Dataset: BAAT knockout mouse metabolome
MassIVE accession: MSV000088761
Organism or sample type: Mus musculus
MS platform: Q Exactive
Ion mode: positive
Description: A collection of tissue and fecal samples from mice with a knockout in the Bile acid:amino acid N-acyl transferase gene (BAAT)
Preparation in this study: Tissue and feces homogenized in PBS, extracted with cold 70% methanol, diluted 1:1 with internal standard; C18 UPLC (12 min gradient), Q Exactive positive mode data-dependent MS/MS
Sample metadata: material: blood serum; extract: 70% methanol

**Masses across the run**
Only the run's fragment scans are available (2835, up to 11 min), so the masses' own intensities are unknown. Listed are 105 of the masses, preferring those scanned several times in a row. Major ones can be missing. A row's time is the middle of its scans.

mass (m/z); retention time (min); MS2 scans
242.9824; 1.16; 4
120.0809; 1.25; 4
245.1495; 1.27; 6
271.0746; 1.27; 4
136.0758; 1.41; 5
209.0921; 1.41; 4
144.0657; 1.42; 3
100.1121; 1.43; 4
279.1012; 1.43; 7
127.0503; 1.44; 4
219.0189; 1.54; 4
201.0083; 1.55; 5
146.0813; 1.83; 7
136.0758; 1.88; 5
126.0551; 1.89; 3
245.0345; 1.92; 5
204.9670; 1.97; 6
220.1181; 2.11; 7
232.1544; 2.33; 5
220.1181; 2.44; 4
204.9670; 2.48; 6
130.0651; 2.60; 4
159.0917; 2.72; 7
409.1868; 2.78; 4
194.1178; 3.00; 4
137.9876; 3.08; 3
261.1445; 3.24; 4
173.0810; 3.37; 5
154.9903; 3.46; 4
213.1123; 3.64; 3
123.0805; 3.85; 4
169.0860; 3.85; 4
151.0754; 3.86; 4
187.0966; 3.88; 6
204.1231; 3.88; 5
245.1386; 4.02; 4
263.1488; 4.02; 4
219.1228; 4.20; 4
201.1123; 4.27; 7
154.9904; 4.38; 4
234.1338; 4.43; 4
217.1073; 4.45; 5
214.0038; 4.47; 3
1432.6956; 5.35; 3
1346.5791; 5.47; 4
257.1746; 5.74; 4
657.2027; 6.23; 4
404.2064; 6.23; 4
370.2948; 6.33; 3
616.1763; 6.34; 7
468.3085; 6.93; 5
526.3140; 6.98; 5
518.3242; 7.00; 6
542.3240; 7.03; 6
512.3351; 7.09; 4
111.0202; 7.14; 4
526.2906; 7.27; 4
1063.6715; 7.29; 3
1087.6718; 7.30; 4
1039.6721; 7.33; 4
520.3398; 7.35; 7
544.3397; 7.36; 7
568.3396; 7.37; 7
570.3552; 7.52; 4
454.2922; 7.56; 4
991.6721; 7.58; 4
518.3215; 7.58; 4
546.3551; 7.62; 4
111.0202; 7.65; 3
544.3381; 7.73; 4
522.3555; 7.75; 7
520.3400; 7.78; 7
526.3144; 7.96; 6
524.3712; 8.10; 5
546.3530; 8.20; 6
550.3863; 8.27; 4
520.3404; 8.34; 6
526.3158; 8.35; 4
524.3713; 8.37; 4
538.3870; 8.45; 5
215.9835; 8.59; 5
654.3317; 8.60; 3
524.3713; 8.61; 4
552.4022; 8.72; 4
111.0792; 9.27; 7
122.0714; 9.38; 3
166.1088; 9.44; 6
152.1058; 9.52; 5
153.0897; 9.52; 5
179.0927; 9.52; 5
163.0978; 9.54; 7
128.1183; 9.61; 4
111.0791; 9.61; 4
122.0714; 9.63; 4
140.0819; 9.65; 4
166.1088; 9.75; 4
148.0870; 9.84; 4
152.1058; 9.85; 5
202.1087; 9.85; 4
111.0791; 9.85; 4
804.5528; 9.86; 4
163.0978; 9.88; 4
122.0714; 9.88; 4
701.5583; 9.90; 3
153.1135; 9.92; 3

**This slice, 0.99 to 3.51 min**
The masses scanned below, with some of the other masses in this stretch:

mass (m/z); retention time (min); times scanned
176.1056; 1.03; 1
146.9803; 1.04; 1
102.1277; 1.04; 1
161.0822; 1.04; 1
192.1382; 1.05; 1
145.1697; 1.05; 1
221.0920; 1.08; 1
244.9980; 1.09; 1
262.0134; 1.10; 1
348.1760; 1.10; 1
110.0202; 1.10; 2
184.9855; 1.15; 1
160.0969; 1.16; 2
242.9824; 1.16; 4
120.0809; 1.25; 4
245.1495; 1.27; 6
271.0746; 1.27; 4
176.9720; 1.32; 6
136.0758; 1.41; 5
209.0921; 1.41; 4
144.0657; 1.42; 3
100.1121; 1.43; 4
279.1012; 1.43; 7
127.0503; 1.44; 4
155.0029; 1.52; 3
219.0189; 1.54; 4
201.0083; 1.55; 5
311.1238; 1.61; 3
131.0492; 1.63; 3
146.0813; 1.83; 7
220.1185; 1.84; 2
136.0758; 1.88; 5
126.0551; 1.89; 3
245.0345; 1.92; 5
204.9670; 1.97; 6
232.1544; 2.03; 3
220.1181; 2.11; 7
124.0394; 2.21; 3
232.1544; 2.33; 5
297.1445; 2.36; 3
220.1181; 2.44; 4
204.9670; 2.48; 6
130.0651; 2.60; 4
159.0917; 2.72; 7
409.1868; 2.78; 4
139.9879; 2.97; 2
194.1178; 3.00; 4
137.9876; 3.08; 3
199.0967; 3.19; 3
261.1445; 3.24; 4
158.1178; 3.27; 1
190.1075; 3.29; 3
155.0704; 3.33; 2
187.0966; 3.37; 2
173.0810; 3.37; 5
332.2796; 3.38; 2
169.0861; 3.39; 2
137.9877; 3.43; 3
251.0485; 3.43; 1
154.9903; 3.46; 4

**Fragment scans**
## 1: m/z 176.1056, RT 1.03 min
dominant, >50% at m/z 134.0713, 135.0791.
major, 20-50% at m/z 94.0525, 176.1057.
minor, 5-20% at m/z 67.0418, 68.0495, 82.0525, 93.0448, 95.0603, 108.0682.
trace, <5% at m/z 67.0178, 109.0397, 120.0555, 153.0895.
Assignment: Fragments with one fitting formula: 134.0713 C7H8N3+, 68.0495 C4H6N+. No confident formula. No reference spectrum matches.

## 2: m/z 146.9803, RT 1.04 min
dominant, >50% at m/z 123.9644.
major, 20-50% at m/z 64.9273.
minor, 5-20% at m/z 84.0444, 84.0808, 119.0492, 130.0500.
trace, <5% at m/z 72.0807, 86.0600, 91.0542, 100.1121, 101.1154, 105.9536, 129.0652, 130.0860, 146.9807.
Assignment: Likely inorganic or metal-containing ion. A better scan would help confirm this.

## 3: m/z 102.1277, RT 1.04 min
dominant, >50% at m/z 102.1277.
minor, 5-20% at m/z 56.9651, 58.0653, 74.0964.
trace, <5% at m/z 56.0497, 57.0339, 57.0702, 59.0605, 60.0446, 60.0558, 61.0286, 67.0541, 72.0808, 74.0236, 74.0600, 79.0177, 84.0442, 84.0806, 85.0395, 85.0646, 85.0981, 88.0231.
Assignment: [M+H]+ of C6H15N, probably Triethylamine, CCN(CC)CC. Class: Organonitrogen compounds.
Annotated peaks: 57.0702 C4H9+ loss of C2H7N; 58.0653 C3H8N+ loss of C3H8; 72.0808 C4H10N+ loss of C2H6; 74.0964 C4H12N+ loss of C2H4; 102.1277 C6H16N+ (precursor)
Chance of each structure for C6H15N [M+H]+: Triethylamine, CCN(CC)CC 0.70; something else 0.30

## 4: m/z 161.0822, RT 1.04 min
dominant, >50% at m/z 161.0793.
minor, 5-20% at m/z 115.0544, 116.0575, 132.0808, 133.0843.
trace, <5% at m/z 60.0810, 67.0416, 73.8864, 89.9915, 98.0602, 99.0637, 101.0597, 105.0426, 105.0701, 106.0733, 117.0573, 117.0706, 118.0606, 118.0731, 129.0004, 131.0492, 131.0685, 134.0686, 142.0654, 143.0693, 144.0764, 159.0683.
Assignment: Fragments with one fitting formula: 132.0808 C9H10N+, 115.0544 C9H7+, 105.0701 C8H9+, 98.0602 C5H8NO+. No confident formula. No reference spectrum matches.

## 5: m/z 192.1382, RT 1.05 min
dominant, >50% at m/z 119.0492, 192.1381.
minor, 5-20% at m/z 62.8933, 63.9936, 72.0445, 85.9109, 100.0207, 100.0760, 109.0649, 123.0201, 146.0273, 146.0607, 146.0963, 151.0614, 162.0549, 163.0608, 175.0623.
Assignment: Tentatively DEET, CCN(CC)C(=O)c1cccc(C)c1 (C12H17NO, [M+H]+). Class: Benzene and substituted derivatives. A better scan would help confirm this.
Annotated peaks: 72.0445 C3H6NO+; 100.0760 C5H10NO+ loss of C7H8; 109.0649 C7H9O+ loss of C5H9N; 119.0492 C8H7O+ loss of C4H11N; 146.0963 C10H12N+ loss of C2H6O; 192.1381 C12H18NO+ (precursor)
Chance of each structure for C12H17NO [M+H]+: DEET, CCN(CC)C(=O)c1cccc(C)c1 0.60; N,N-diethyl-4-methylbenzamide, CCN(CC)C(=O)c1ccc(C)cc1 0.07; something else 0.33

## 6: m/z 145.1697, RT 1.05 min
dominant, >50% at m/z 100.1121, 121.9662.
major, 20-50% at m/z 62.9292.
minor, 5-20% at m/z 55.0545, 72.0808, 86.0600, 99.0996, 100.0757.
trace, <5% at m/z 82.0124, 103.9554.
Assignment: Tentative composition C8H21N2+. Some main peaks are unassigned, so the spectrum may be mixed.

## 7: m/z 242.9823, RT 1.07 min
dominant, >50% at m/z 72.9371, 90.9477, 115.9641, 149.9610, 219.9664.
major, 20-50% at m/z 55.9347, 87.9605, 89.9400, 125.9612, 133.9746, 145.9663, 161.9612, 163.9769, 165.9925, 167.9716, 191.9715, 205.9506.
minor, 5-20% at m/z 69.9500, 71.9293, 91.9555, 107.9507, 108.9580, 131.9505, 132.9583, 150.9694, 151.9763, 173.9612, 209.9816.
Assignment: Likely inorganic or metal-containing ion.

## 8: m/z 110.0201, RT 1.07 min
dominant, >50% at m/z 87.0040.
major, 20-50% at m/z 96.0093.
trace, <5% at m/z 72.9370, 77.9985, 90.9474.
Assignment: Likely inorganic or metal-containing ion.

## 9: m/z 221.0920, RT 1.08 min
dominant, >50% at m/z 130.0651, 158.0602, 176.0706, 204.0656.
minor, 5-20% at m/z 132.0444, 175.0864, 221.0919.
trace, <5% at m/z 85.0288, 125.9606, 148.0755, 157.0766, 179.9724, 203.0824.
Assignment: Tentatively Oxindolylalanine, NC(CC1C(=O)Nc2ccccc21)C(=O)O (C11H12N2O3, [M+H]+).
Annotated peaks: 130.0651 C9H8N+ loss of C2H5NO3; 132.0444 C8H6NO+ loss of C3H7NO2; 157.0766 C10H9N2+ loss of CH2O2 + H2O; 158.0602 C10H8NO+ loss of CH5NO2; 175.0864 C10H11N2O+ loss of CH2O2; 176.0706 C10H10NO2+ loss of CH3NO; 204.0656 C11H10NO3+ loss of NH3; 221.0919 C11H13N2O3+ (precursor)
Chance of each structure for C11H12N2O3 [M+H]+: Oxindolylalanine, NC(CC1C(=O)Nc2ccccc21)C(=O)O 0.60; 2-amino-3-(5-hydroxy-1H-indol-4-yl)propanoic acid, NC(Cc1c(O)ccc2[nH]ccc12)C(=O)O 0.04; 3-(4-oxo-2,3-dihydro-1H-quinazolin-2-yl)propanoic acid, O=C(O)CCC1NC(=O)c2ccccc2N1 0.03; something else 0.33

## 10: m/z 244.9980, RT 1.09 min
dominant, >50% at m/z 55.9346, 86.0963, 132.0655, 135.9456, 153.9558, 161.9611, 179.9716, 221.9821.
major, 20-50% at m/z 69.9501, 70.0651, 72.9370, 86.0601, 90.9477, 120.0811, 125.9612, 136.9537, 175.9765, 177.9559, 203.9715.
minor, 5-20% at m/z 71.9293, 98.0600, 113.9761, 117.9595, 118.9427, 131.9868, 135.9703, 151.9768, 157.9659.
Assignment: Likely inorganic or metal-containing ion.

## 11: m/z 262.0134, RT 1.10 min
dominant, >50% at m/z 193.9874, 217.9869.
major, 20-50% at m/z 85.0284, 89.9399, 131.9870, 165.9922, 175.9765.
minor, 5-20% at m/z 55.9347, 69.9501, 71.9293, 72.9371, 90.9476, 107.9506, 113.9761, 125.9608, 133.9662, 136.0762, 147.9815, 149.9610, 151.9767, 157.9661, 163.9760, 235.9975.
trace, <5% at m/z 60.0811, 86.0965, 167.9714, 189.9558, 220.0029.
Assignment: Likely inorganic or metal-containing ion.

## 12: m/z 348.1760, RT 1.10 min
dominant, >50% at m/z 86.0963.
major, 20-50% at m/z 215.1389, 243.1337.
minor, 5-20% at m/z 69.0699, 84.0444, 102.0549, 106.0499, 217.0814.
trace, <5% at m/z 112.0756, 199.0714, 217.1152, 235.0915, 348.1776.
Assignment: Tentatively Ile-Glu-Ser, CCC(C)C(N)C(=O)NC(CCC(=O)O)C(=O)NC(CO)C(=O)O or a related isomer (C14H25N3O7, [M+H]+).
Annotated peaks: 69.0699 C5H9+; 84.0444 C4H6NO+; 86.0963 C5H12N+; 102.0549 C4H8NO2+; 106.0499 C3H8NO3+; 215.1389 C10H19N2O3+; 217.0814 C8H13N2O5+; 243.1337 C11H19N2O4+; 348.1776 C14H26N3O7+ (precursor)

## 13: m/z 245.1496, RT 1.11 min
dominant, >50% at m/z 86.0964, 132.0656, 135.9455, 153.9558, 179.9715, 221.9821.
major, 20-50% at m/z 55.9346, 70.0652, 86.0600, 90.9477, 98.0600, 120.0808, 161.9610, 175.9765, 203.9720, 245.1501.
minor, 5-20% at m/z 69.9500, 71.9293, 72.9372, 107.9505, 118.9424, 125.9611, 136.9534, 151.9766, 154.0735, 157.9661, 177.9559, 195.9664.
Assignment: Likely formula C11H20N2O4 ([M+H]+, ion C11H21N2O4+). Some main peaks are unassigned, so the spectrum may be mixed.

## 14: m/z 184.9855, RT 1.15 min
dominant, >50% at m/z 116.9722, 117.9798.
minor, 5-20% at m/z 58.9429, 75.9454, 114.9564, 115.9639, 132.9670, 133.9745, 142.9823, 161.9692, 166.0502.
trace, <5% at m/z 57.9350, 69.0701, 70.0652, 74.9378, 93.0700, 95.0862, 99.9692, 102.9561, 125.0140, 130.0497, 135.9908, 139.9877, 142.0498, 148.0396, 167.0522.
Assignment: Likely inorganic or metal-containing ion.

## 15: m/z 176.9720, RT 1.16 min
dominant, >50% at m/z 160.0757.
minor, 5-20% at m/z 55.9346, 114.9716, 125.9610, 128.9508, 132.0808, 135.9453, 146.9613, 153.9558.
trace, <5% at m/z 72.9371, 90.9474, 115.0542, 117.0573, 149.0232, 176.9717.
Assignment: Likely iron adduct ion: FeC3H7NO4+.

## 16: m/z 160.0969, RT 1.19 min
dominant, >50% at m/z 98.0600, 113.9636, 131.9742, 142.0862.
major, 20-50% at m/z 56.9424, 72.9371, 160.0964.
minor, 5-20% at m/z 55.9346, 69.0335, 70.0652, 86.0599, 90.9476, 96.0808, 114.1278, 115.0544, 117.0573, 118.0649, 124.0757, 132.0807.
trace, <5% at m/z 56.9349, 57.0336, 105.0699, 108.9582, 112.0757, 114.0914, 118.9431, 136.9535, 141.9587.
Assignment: Likely formula C7H13NO3 ([M+H]+, ion C7H14NO3+). A better scan would help confirm this.
Annotated peaks: 57.0336 C3H5O+; 69.0335 C4H5O+ loss of C3H9NO2; 70.0652 C4H8N+ loss of C3H6O3; 86.0599 C4H8NO+ loss of C3H6O2; 96.0808 C6H10N+ loss of CH2O2 + H2O; 98.0600 C5H8NO+ loss of C2H6O2; 112.0757 C6H10NO+ loss of CH4O2; 124.0757 C7H10NO+ loss of 2 H2O; 142.0862 C7H12NO2+ loss of H2O; 160.0964 C7H14NO3+ (precursor)
Chance of each structure for C7H13NO3 [M+H]+: 1-(2,3-dihydroxypropyl)pyrrolidin-2-one, O=C1CCCN1CC(O)CO (in silico) 0.11; something else 0.89

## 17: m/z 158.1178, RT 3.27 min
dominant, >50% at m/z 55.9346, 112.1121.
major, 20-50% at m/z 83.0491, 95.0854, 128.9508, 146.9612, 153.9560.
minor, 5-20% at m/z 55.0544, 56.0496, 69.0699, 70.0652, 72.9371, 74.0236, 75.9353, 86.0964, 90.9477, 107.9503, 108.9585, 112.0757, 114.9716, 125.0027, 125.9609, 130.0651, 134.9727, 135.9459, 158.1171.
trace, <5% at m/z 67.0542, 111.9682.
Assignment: Likely formula C8H15NO2 ([M+H]+, ion C8H16NO2+). Some main peaks are unassigned, so the spectrum may be mixed.

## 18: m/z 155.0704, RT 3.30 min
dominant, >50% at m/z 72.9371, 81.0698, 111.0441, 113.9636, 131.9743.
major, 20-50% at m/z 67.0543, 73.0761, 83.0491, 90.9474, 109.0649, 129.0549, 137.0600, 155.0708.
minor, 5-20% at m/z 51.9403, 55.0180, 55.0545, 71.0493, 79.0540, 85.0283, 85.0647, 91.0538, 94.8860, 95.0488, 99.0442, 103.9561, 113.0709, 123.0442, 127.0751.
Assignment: Ion formula C8H11O3+; adduct and structure open.
Annotated peaks: 55.0180 C3H3O+; 55.0545 C4H7+; 67.0543 C5H7+ loss of C3H4O3; 71.0493 C4H7O+ loss of C4H4O2; 79.0540 C6H7+ loss of C2H4O3; 81.0698 C6H9+ loss of C2H2O3; 83.0491 C5H7O+ loss of C3H4O2; 85.0283 C4H5O2+ loss of C4H6O; 85.0647 C5H9O+ loss of C3H2O2; 91.0538 C7H7+ loss of CH2O2 + H2O; 95.0488 C6H7O+ loss of C2H4O2; 99.0442 C5H7O2+ loss of C3H4O; 109.0649 C7H9O+ loss of CH2O2; 111.0441 C6H7O2+ loss of C2H4O; 123.0442 C7H7O2+ loss of CH4O; 127.0751 C7H11O2+ loss of CO; 129.0549 C6H9O3+ loss of C2H2; 137.0600 C8H9O2+ loss of H2O; 155.0708 C8H11O3+ (precursor)

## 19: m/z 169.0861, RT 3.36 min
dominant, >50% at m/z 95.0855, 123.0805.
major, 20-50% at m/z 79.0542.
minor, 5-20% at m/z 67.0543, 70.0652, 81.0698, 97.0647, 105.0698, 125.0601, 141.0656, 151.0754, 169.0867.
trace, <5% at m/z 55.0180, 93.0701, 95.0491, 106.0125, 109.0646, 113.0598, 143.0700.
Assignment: Ion formula C9H13O3+; adduct and structure open. Possibly formed in the source.
Annotated peaks: 55.0180 C3H3O+; 67.0543 C5H7+; 79.0542 C6H7+ loss of C3H6O3; 81.0698 C6H9+ loss of C3H4O3; 95.0855 C7H11+ loss of C2H2O3; 97.0647 C6H9O+ loss of C3H4O2; 105.0698 C8H9+ loss of CH2O2 + H2O; 123.0805 C8H11O+ loss of CH2O2; 125.0601 C7H9O2+ loss of C2H4O; 151.0754 C9H11O2+ loss of H2O; 169.0867 C9H13O3+ (precursor)

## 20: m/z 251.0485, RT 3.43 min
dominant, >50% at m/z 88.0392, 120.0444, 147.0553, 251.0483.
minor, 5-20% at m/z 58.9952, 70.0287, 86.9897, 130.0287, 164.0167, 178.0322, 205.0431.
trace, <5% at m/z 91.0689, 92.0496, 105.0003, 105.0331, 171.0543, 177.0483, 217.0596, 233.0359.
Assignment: Likely formula C11H10N2O3S ([M+H]+, ion C11H11N2O3S+).
Annotated peaks: 58.9952 C2H3S+; 70.0287 C3H4NO+; 86.9897 C3H3OS+; 88.0392 C3H6NO2+; 92.0496 C6H6N+; 120.0444 C7H6NO+; 147.0553 C8H7N2O+; 164.0167 C8H6NOS+ loss of C3H5NO2; 178.0322 C9H8NOS+ loss of C2H3NO2; 205.0431 C10H9N2OS+ loss of CH2O2; 251.0483 C11H11N2O3S+ (precursor)
Chance of each structure for C11H10N2O3S [M+H]+: O=C(O)C1CSC2(N1)C(=O)Nc1ccccc12 0.26; O=C(O)C1CSC2Nc3ccccc3C(=O)N21 (in silico) 0.09; something else 0.65

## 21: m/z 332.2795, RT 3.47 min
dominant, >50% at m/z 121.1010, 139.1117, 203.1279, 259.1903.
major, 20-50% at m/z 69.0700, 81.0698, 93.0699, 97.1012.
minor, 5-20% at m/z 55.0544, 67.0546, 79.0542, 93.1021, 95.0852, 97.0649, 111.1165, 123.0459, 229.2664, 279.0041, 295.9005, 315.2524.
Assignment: Best structure, with high confidence: Dibutyl sebacate, CCCCOC(=O)CCCCCCCCC(=O)OCCCC (C18H34O4, [M+NH4]+).
Annotated peaks: 55.0544 C4H7+; 67.0546 C5H7+; 69.0700 C5H9+; 79.0542 C6H7+; 81.0698 C6H9+; 93.0699 C7H9+; 95.0852 C7H11+; 97.0649 C6H9O+; 97.1012 C7H13+; 111.1165 C8H15+; 121.1010 C9H13+; 139.1117 C9H15O+; 203.1279 C10H19O4+; 259.1903 C14H27O4+ from *OC(=O)CCCCCCCCC(=O)OCCCC; 315.2524 C18H35O4+ loss of NH3
Chance of each structure for C18H34O4 [M+NH4]+: Dibutyl sebacate, CCCCOC(=O)CCCCCCCCC(=O)OCCCC 0.95; something else 0.05

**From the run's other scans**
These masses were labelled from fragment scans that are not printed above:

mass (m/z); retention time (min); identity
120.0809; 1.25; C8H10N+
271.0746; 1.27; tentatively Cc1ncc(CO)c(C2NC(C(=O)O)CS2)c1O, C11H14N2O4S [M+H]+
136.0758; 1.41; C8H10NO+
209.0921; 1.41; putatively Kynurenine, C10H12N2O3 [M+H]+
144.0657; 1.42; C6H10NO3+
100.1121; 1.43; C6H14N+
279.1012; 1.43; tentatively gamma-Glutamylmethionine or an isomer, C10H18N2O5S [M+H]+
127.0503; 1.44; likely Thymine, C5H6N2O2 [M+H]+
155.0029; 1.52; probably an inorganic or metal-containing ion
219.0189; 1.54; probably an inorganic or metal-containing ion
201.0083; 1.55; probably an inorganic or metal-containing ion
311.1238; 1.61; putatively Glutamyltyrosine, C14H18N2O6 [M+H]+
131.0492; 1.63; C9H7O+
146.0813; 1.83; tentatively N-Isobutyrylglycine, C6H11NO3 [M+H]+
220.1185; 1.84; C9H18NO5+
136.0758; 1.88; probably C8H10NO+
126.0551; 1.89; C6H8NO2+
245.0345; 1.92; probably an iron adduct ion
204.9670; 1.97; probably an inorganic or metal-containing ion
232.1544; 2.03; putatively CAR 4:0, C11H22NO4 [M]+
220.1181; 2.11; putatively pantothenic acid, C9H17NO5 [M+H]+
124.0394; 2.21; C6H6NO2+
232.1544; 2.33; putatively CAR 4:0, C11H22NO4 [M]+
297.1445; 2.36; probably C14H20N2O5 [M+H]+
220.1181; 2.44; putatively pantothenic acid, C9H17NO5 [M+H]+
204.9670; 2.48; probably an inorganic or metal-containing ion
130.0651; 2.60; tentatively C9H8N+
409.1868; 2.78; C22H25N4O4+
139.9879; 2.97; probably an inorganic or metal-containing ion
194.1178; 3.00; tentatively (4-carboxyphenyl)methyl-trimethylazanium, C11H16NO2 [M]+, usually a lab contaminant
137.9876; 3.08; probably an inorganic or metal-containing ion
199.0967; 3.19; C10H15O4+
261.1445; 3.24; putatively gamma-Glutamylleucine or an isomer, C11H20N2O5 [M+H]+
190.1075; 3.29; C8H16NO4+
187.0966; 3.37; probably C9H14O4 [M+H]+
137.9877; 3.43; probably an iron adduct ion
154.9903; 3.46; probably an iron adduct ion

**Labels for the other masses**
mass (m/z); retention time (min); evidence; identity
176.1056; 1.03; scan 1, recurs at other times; not assigned (perhaps background, or a peak's tail)
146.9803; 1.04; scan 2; probably an inorganic or metal-containing ion
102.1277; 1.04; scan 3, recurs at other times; likely Triethylamine, C6H15N [M+H]+, usually a lab contaminant (perhaps background, or a peak's tail)
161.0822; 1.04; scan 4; not assigned
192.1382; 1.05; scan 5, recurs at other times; tentatively DEET, C12H17NO [M+H]+ (perhaps background, or a peak's tail)
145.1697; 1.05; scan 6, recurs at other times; tentatively C8H21N2+ (the spectrum may be mixed) (perhaps background, or a peak's tail)
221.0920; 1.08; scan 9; tentatively Oxindolylalanine, C11H12N2O3 [M+H]+
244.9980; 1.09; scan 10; probably an inorganic or metal-containing ion
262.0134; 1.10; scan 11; probably an inorganic or metal-containing ion
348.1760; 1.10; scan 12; tentatively Ile-Glu-Ser or an isomer, C14H25N3O7 [M+H]+
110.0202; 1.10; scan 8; probably an inorganic or metal-containing ion
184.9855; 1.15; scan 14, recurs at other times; probably an inorganic or metal-containing ion (perhaps background, or a peak's tail)
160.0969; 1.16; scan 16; probably C7H13NO3 [M+H]+
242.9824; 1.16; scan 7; probably an inorganic or metal-containing ion
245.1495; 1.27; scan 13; probably C11H20N2O4 [M+H]+ (the spectrum may be mixed)
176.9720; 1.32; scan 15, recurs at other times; probably an iron adduct ion (perhaps background, or a peak's tail)
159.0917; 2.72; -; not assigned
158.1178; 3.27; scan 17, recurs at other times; probably C8H15NO2 [M+H]+ (the spectrum may be mixed) (perhaps background, or a peak's tail)
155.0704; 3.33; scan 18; C8H11O3+
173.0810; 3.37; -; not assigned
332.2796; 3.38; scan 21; Dibutyl sebacate, C18H34O4 [M+NH4]+, usually a lab contaminant
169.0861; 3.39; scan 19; C9H13O3+
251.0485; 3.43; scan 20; probably C11H10N2O3S [M+H]+